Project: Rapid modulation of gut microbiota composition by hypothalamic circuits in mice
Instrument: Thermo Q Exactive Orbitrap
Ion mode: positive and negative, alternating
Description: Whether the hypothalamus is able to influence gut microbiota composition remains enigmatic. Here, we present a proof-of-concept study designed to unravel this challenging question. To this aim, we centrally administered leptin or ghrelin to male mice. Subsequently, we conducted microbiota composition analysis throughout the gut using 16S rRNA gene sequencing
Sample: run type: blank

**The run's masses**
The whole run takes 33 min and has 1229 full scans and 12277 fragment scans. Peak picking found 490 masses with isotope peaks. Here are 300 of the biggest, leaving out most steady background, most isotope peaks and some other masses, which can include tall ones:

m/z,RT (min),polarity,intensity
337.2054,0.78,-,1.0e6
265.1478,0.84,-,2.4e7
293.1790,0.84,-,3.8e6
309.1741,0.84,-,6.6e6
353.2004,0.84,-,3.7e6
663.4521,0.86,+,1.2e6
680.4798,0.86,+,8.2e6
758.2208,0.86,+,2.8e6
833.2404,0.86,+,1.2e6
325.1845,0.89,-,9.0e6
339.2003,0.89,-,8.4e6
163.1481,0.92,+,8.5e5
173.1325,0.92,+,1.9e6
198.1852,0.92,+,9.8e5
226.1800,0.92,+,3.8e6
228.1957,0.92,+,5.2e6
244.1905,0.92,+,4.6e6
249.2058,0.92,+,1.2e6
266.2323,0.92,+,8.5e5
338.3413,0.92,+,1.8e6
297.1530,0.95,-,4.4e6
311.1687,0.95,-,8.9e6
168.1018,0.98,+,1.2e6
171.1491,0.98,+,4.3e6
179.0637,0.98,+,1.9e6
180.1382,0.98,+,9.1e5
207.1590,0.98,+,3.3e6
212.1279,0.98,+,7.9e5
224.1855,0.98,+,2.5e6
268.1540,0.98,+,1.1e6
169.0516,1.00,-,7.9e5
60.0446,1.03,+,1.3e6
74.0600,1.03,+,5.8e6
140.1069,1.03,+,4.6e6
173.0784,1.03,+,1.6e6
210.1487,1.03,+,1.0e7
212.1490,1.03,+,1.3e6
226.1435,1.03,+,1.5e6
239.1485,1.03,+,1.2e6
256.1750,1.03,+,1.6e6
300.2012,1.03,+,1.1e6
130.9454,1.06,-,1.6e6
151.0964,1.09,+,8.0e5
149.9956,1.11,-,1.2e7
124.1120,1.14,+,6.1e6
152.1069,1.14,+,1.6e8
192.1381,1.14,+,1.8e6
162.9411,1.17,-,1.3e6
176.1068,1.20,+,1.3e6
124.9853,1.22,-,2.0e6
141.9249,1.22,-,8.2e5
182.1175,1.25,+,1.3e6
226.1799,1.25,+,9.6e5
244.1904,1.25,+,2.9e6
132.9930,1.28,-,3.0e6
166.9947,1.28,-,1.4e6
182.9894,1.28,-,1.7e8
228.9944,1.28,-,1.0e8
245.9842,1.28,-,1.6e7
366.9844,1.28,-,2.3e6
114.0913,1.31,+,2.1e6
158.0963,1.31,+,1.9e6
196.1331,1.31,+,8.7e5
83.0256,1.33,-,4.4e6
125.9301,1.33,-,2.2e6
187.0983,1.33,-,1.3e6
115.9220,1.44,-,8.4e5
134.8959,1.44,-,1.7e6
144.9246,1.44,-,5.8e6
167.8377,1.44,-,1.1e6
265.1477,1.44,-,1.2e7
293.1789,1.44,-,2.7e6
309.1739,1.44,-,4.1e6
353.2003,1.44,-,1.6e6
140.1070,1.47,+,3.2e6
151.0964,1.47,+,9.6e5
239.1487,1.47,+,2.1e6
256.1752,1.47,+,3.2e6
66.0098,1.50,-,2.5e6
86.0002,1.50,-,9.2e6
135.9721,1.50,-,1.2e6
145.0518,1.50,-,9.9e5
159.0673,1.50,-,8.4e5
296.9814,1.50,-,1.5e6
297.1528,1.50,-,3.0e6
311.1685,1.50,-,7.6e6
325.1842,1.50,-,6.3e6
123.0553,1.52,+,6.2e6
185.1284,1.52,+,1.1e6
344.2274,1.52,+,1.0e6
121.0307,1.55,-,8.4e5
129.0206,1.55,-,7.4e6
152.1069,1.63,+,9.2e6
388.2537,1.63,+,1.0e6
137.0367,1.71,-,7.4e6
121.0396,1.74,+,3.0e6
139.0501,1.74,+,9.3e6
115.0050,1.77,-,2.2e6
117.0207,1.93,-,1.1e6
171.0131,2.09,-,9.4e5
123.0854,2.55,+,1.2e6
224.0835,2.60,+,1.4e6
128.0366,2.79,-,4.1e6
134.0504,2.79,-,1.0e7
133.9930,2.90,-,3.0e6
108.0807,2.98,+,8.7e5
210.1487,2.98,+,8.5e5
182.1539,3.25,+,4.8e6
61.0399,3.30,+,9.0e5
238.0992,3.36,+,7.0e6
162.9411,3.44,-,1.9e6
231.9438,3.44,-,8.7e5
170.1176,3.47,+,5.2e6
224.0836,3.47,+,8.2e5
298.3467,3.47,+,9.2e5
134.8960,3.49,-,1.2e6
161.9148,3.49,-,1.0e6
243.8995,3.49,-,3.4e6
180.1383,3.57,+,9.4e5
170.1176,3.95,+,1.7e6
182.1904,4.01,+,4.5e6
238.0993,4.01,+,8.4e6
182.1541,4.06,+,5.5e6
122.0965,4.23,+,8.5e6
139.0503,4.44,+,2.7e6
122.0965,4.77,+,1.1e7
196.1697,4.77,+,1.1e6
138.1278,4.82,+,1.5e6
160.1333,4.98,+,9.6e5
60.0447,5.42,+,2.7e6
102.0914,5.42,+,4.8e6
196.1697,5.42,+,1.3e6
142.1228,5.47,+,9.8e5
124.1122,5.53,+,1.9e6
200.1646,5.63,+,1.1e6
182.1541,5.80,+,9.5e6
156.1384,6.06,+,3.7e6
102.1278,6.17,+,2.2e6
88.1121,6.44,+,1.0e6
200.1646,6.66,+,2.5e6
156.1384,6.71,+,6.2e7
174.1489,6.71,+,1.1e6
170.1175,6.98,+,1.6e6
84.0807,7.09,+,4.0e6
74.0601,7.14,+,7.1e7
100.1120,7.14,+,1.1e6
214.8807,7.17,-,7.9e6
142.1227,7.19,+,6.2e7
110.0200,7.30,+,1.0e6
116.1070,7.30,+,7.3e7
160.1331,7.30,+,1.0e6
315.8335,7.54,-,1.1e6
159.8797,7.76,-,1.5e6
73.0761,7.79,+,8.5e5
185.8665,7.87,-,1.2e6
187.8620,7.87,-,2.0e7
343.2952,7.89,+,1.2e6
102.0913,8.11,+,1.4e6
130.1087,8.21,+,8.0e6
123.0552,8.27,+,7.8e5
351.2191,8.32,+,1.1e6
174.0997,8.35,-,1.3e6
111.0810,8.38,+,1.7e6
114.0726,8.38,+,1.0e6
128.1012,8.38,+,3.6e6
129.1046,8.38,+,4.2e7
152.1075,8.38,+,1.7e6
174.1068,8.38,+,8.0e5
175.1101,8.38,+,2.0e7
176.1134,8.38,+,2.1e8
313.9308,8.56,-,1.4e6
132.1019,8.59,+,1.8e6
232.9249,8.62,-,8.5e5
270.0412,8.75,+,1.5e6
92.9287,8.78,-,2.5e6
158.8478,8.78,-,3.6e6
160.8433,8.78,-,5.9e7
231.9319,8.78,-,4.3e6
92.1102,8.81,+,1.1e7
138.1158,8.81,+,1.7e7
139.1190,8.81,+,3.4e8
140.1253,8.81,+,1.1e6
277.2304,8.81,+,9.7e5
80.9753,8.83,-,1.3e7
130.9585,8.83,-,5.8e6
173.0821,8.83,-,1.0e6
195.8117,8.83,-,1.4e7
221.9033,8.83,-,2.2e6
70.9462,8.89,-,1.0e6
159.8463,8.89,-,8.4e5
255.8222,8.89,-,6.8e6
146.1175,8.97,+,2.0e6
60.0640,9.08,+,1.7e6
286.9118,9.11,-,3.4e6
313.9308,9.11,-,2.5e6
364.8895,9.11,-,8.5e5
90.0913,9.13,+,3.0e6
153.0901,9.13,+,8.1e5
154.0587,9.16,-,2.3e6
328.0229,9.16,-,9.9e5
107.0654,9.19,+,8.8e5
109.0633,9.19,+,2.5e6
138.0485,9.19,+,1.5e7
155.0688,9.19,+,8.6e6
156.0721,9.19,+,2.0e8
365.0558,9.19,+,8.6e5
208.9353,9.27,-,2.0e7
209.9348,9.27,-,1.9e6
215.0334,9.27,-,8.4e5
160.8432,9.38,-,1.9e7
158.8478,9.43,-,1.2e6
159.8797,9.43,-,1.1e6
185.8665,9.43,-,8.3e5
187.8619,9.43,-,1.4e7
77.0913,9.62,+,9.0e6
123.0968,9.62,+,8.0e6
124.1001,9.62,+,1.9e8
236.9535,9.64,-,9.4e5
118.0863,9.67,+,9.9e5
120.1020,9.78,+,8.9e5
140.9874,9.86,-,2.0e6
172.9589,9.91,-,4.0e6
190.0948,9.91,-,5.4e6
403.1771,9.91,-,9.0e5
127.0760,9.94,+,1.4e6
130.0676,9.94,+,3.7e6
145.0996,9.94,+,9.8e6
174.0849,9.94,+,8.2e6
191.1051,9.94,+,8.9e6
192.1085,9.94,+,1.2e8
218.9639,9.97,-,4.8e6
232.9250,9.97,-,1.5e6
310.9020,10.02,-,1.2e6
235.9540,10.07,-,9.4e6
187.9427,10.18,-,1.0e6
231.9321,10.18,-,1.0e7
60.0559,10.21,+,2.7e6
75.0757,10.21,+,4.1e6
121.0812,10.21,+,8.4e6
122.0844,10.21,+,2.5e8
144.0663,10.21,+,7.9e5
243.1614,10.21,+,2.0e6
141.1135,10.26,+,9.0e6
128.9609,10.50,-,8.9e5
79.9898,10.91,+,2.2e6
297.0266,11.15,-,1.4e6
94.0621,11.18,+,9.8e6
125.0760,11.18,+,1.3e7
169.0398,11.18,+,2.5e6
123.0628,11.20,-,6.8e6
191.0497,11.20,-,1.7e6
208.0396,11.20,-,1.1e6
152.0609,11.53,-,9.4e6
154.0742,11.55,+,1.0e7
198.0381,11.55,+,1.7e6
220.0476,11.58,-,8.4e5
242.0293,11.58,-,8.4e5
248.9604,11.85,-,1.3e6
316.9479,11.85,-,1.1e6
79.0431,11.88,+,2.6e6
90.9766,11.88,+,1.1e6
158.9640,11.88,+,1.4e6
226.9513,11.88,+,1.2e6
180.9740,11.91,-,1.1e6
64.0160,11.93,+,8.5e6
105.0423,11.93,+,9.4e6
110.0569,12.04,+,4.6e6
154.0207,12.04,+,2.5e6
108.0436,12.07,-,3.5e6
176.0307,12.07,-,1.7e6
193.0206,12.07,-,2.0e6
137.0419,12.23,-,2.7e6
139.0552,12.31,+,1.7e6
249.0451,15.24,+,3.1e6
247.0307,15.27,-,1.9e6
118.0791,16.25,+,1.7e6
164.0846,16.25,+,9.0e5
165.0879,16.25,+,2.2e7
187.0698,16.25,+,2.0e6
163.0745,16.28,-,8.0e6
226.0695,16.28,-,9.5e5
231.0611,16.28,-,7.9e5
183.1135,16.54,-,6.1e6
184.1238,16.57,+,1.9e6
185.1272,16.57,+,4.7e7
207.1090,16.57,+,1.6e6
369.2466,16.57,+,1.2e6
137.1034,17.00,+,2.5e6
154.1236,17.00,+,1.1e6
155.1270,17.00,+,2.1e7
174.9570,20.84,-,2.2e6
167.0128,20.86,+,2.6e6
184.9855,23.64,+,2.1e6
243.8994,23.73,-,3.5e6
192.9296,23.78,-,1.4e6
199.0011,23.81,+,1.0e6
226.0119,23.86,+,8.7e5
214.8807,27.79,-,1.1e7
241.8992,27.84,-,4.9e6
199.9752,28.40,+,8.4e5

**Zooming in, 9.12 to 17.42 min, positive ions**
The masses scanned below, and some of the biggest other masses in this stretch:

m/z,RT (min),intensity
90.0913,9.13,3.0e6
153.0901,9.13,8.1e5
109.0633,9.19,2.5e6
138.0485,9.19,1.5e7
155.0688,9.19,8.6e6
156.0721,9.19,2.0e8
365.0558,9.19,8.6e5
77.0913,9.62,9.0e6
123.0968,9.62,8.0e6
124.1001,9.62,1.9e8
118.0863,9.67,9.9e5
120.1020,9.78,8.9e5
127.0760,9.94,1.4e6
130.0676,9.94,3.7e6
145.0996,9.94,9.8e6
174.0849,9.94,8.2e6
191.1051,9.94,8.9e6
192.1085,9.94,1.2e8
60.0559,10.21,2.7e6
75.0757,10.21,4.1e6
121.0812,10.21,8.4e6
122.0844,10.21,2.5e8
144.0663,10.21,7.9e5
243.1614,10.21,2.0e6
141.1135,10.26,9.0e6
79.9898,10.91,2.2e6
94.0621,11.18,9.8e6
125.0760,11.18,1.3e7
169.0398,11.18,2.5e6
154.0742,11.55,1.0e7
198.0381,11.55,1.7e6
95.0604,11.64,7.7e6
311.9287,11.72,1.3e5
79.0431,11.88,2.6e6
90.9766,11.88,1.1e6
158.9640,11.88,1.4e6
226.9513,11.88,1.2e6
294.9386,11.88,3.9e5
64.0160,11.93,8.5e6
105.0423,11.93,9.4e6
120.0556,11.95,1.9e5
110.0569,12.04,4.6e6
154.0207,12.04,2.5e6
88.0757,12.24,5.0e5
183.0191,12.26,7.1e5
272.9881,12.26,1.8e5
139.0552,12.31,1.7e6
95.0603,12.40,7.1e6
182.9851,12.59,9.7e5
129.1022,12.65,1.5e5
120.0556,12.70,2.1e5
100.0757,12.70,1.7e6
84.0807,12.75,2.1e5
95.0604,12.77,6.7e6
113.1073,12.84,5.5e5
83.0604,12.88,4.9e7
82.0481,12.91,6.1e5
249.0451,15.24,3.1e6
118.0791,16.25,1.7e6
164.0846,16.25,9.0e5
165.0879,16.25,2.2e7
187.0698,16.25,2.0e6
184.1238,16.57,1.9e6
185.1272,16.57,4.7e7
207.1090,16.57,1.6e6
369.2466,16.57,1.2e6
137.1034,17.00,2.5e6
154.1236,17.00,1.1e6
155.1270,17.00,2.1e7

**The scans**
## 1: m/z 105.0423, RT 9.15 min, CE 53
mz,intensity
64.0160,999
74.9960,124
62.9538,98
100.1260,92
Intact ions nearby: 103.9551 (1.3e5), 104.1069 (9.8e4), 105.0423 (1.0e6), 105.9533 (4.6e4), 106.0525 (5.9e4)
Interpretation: Best ion formula, uncertain: C4H6N2Na+. (p = 0.64).
Assigned peaks: 64.0160: C2H3NNa+ (loss of C2H3N); 74.9960: C2N2Na+ (loss of C2H6)

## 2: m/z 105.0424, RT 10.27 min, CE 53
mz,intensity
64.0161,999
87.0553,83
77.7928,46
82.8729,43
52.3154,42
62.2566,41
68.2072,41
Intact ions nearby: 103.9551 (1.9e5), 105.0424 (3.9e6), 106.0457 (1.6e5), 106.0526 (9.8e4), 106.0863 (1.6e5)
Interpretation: Best ion formula, uncertain: C4H6N2Na+. Another ion of the same compound would help confirm this. (p = 0.87).
Assigned peaks: 64.0161: C2H3NNa+ (loss of C2H3N)

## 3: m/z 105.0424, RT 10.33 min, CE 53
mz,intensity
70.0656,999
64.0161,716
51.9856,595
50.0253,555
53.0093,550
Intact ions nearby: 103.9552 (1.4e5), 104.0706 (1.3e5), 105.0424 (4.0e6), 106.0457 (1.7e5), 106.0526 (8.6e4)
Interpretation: Best ion formula, uncertain: C4H6N2Na+. Another ion of the same compound would help confirm this. Some main peaks are unassigned, so the spectrum may be mixed.

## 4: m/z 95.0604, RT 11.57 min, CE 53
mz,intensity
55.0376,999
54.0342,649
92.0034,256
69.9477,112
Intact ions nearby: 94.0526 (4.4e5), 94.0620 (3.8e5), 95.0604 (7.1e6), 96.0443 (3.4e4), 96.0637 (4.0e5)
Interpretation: Ion formula C5H7N2+; adduct and structure open. Some main peaks are unassigned, so the spectrum may be mixed.

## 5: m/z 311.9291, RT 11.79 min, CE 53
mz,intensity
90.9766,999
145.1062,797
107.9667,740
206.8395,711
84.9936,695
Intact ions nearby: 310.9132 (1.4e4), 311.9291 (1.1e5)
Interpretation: Reads as inorganic or metal-containing ion. (p = 0.65)

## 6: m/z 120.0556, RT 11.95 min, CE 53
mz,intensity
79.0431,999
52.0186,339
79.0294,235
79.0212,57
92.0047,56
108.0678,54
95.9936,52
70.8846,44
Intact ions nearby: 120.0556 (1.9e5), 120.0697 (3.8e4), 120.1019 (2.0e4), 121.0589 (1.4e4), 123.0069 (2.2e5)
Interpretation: Ion formula C6H6N3+; adduct and structure open. This scan alone may not settle the call.

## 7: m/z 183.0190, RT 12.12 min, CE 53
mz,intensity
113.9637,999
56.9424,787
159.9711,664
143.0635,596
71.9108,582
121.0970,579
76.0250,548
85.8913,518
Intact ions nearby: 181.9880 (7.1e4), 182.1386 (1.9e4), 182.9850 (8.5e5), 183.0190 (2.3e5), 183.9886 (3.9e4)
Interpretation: Reads as inorganic or metal-containing ion. (p = 0.65) The spectrum may be mixed.

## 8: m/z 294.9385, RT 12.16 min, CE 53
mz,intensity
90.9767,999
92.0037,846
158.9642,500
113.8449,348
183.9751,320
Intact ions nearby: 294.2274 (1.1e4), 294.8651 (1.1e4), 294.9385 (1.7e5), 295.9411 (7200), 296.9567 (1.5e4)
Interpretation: Reads as salt cluster ion. (p = 0.65)

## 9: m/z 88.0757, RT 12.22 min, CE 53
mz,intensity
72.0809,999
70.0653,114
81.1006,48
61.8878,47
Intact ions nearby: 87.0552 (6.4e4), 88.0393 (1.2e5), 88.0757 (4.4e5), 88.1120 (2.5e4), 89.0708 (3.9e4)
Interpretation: Ion formula C4H10NO+; adduct and structure open.

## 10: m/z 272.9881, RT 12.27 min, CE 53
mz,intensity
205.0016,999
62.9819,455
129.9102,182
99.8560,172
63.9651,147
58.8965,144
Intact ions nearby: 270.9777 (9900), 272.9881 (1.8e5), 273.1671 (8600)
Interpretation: Reads as inorganic or metal-containing ion. (p = 0.65)

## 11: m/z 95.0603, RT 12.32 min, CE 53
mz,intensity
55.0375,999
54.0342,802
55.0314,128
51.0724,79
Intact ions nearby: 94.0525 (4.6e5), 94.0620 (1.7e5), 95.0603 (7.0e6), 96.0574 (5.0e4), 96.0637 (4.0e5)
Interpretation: Ion formula C5H7N2+; adduct and structure open. Some main peaks are unassigned, so the spectrum may be mixed.

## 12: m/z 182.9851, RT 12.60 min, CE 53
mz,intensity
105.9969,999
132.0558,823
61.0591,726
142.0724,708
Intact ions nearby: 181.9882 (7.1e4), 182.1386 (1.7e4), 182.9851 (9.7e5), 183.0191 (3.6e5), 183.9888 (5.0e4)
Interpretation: Reads as inorganic or metal-containing ion. This scan alone may not settle the call. (p = 0.78)

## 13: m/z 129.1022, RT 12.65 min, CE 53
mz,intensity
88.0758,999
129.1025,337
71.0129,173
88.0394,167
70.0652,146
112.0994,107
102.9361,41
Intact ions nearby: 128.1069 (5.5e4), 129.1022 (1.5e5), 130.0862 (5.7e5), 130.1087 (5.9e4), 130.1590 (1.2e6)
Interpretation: Ion formula C6H13N2O+; adduct and structure open. (p = 0.99).
Assigned peaks: 70.0652: C4H8N+ (loss of C2H5NO); 88.0758: C4H10NO+ (loss of C2H3N); 129.1025: precursor

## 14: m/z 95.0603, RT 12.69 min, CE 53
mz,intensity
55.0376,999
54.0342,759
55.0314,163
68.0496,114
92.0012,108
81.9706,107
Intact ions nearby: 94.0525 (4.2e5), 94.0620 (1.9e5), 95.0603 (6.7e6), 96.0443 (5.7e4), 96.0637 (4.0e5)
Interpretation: Ion formula C5H7N2+; adduct and structure open. Some main peaks are unassigned, so the spectrum may be mixed.

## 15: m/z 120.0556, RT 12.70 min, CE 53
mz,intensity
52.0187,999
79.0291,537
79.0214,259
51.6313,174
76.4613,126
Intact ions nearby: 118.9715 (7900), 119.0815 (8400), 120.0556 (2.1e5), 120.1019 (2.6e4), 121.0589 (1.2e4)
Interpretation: Ion formula C6H6N3+; adduct and structure open. (p = 1.00).
Assigned peaks: 52.0187: C3H2N+ (loss of C3H4N2); 79.0291: C4H3N2+ (loss of C2H3N)

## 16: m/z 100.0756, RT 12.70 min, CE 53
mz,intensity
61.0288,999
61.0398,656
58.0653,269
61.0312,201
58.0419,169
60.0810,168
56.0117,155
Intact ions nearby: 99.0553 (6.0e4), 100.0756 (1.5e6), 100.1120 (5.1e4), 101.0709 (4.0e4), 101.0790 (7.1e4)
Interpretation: Best ion formula, uncertain: C5H10NO+. Some main peaks are unassigned, so the spectrum may be mixed.

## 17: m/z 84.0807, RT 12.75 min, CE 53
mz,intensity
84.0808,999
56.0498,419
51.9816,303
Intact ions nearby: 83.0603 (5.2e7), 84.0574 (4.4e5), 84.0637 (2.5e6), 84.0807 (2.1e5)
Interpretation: Ion formula C5H10N+; adduct and structure open. May be an in-source fragment. (p = 0.97).
Assigned peaks: 56.0498: C3H6N+ (loss of C2H4); 84.0808: precursor

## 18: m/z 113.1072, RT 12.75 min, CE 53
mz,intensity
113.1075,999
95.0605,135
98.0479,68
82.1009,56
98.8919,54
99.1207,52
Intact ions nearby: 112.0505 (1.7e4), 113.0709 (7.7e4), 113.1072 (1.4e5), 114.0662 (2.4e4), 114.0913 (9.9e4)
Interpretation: Best ion formula, uncertain: C6H13N2+.

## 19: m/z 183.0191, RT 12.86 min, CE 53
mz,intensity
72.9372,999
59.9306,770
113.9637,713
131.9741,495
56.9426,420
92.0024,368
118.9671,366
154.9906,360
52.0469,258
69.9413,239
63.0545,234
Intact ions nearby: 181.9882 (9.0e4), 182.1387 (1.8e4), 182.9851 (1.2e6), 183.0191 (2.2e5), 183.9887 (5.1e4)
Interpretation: Reads as inorganic or metal-containing ion. (p = 0.80) The spectrum may be mixed.

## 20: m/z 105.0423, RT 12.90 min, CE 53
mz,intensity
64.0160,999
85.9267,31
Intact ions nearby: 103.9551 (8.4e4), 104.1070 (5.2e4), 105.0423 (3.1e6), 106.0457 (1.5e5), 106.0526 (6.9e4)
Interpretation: Ion formula C4H6N2Na+; adduct and structure open. Another ion of the same compound would help confirm this. (p = 0.95).
Assigned peaks: 64.0160: C2H3NNa+ (loss of C2H3N)

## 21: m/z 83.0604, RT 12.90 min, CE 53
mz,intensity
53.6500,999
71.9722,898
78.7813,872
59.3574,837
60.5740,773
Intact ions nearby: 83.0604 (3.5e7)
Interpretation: Ion formula C4H7N2+; adduct and structure open. This scan alone may not settle the call. Some main peaks are unassigned, so the spectrum may be mixed.

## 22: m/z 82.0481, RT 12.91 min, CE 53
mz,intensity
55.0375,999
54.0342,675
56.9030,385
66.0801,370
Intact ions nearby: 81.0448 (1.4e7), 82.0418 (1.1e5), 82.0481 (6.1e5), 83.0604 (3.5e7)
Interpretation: Ion formula C4H5N2+; adduct and structure open. What was isolated is the M+1 isotope of that ion.

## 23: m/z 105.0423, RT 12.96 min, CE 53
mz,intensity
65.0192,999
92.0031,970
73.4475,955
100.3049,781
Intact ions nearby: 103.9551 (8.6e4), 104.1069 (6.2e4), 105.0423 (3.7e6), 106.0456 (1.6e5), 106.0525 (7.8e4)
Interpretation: Ion formula C4H6N2Na+; adduct and structure open. Another ion of the same compound would help confirm this. Some main peaks are unassigned, so the spectrum may be mixed.

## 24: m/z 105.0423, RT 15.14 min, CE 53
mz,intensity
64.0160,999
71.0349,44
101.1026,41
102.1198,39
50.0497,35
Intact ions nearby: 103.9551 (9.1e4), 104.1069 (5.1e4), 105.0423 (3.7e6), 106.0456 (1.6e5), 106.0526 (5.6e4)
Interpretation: Ion formula C4H6N2Na+; adduct and structure open. Another ion of the same compound would help confirm this. (p = 0.98).
Assigned peaks: 64.0160: C2H3NNa+ (loss of C2H3N)

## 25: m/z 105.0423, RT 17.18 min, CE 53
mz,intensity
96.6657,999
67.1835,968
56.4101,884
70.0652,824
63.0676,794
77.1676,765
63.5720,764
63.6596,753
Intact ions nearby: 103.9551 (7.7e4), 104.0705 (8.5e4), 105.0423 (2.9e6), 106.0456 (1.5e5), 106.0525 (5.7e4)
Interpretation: Best ion formula, uncertain: C4H6N2Na+. Another ion of the same compound would help confirm this. Some main peaks are unassigned, so the spectrum may be mixed.

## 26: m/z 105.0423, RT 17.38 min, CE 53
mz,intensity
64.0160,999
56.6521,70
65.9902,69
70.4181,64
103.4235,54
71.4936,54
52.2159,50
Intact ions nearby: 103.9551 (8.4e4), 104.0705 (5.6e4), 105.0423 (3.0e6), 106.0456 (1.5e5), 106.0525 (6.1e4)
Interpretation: Ion formula C4H6N2Na+; adduct and structure open. Another ion of the same compound would help confirm this. (p = 0.94).
Assigned peaks: 64.0160: C2H3NNa+ (loss of C2H3N)

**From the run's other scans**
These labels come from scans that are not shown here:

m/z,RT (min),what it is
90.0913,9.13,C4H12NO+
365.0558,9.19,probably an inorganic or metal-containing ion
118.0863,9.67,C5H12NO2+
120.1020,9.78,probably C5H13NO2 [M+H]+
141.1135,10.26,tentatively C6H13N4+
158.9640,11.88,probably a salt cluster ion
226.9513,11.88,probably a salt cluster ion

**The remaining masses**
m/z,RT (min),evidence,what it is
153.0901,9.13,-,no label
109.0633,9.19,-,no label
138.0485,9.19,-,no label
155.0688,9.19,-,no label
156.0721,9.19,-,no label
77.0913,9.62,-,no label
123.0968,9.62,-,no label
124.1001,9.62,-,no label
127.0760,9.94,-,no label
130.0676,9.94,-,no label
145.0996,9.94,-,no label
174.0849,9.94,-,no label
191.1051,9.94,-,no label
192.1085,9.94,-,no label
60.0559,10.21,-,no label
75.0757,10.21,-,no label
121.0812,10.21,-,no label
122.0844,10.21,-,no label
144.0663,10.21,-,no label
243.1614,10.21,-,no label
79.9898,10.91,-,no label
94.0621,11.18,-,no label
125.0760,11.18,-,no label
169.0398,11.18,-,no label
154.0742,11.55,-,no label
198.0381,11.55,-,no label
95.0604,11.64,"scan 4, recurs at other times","probably C5H7N2+ (the spectrum may be mixed) (perhaps background, or a peak's tail)"
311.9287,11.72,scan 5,probably an inorganic or metal-containing ion
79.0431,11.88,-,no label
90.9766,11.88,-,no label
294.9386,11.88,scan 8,probably a salt cluster ion
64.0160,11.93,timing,probably an in-source fragment of the molecule that gives 105.0423 (tentatively C4H6N2Na+)
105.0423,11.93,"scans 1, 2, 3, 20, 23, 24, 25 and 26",tentatively C4H6N2Na+
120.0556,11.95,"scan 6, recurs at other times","probably C6H6N3+ (perhaps background, or a peak's tail)"
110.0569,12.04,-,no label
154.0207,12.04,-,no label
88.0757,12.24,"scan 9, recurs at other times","probably C4H10NO+ (perhaps background, or a peak's tail)"
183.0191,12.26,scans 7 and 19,probably an inorganic or metal-containing ion
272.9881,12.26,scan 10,probably an inorganic or metal-containing ion
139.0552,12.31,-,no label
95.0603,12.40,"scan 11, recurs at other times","probably C5H7N2+ (the spectrum may be mixed) (perhaps background, or a peak's tail)"
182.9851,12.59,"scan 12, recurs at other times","probably an inorganic or metal-containing ion (perhaps background, or a peak's tail)"
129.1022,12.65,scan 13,C6H13N2O+
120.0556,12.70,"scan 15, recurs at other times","C6H6N3+ (perhaps background, or a peak's tail)"
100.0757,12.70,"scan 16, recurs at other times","tentatively C5H10NO+ (the spectrum may be mixed) (perhaps background, or a peak's tail)"
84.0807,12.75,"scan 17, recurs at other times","probably C5H10N+ (perhaps background, or a peak's tail)"
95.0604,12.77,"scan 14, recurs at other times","probably C5H7N2+ (the spectrum may be mixed) (perhaps background, or a peak's tail)"
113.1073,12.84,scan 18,tentatively C6H13N2+
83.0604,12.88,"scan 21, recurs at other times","probably C4H7N2+ (the spectrum may be mixed) (perhaps background, or a peak's tail)"
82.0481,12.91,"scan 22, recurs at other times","perhaps an isotope peak of C4H5N2+ (perhaps background, or a peak's tail)"
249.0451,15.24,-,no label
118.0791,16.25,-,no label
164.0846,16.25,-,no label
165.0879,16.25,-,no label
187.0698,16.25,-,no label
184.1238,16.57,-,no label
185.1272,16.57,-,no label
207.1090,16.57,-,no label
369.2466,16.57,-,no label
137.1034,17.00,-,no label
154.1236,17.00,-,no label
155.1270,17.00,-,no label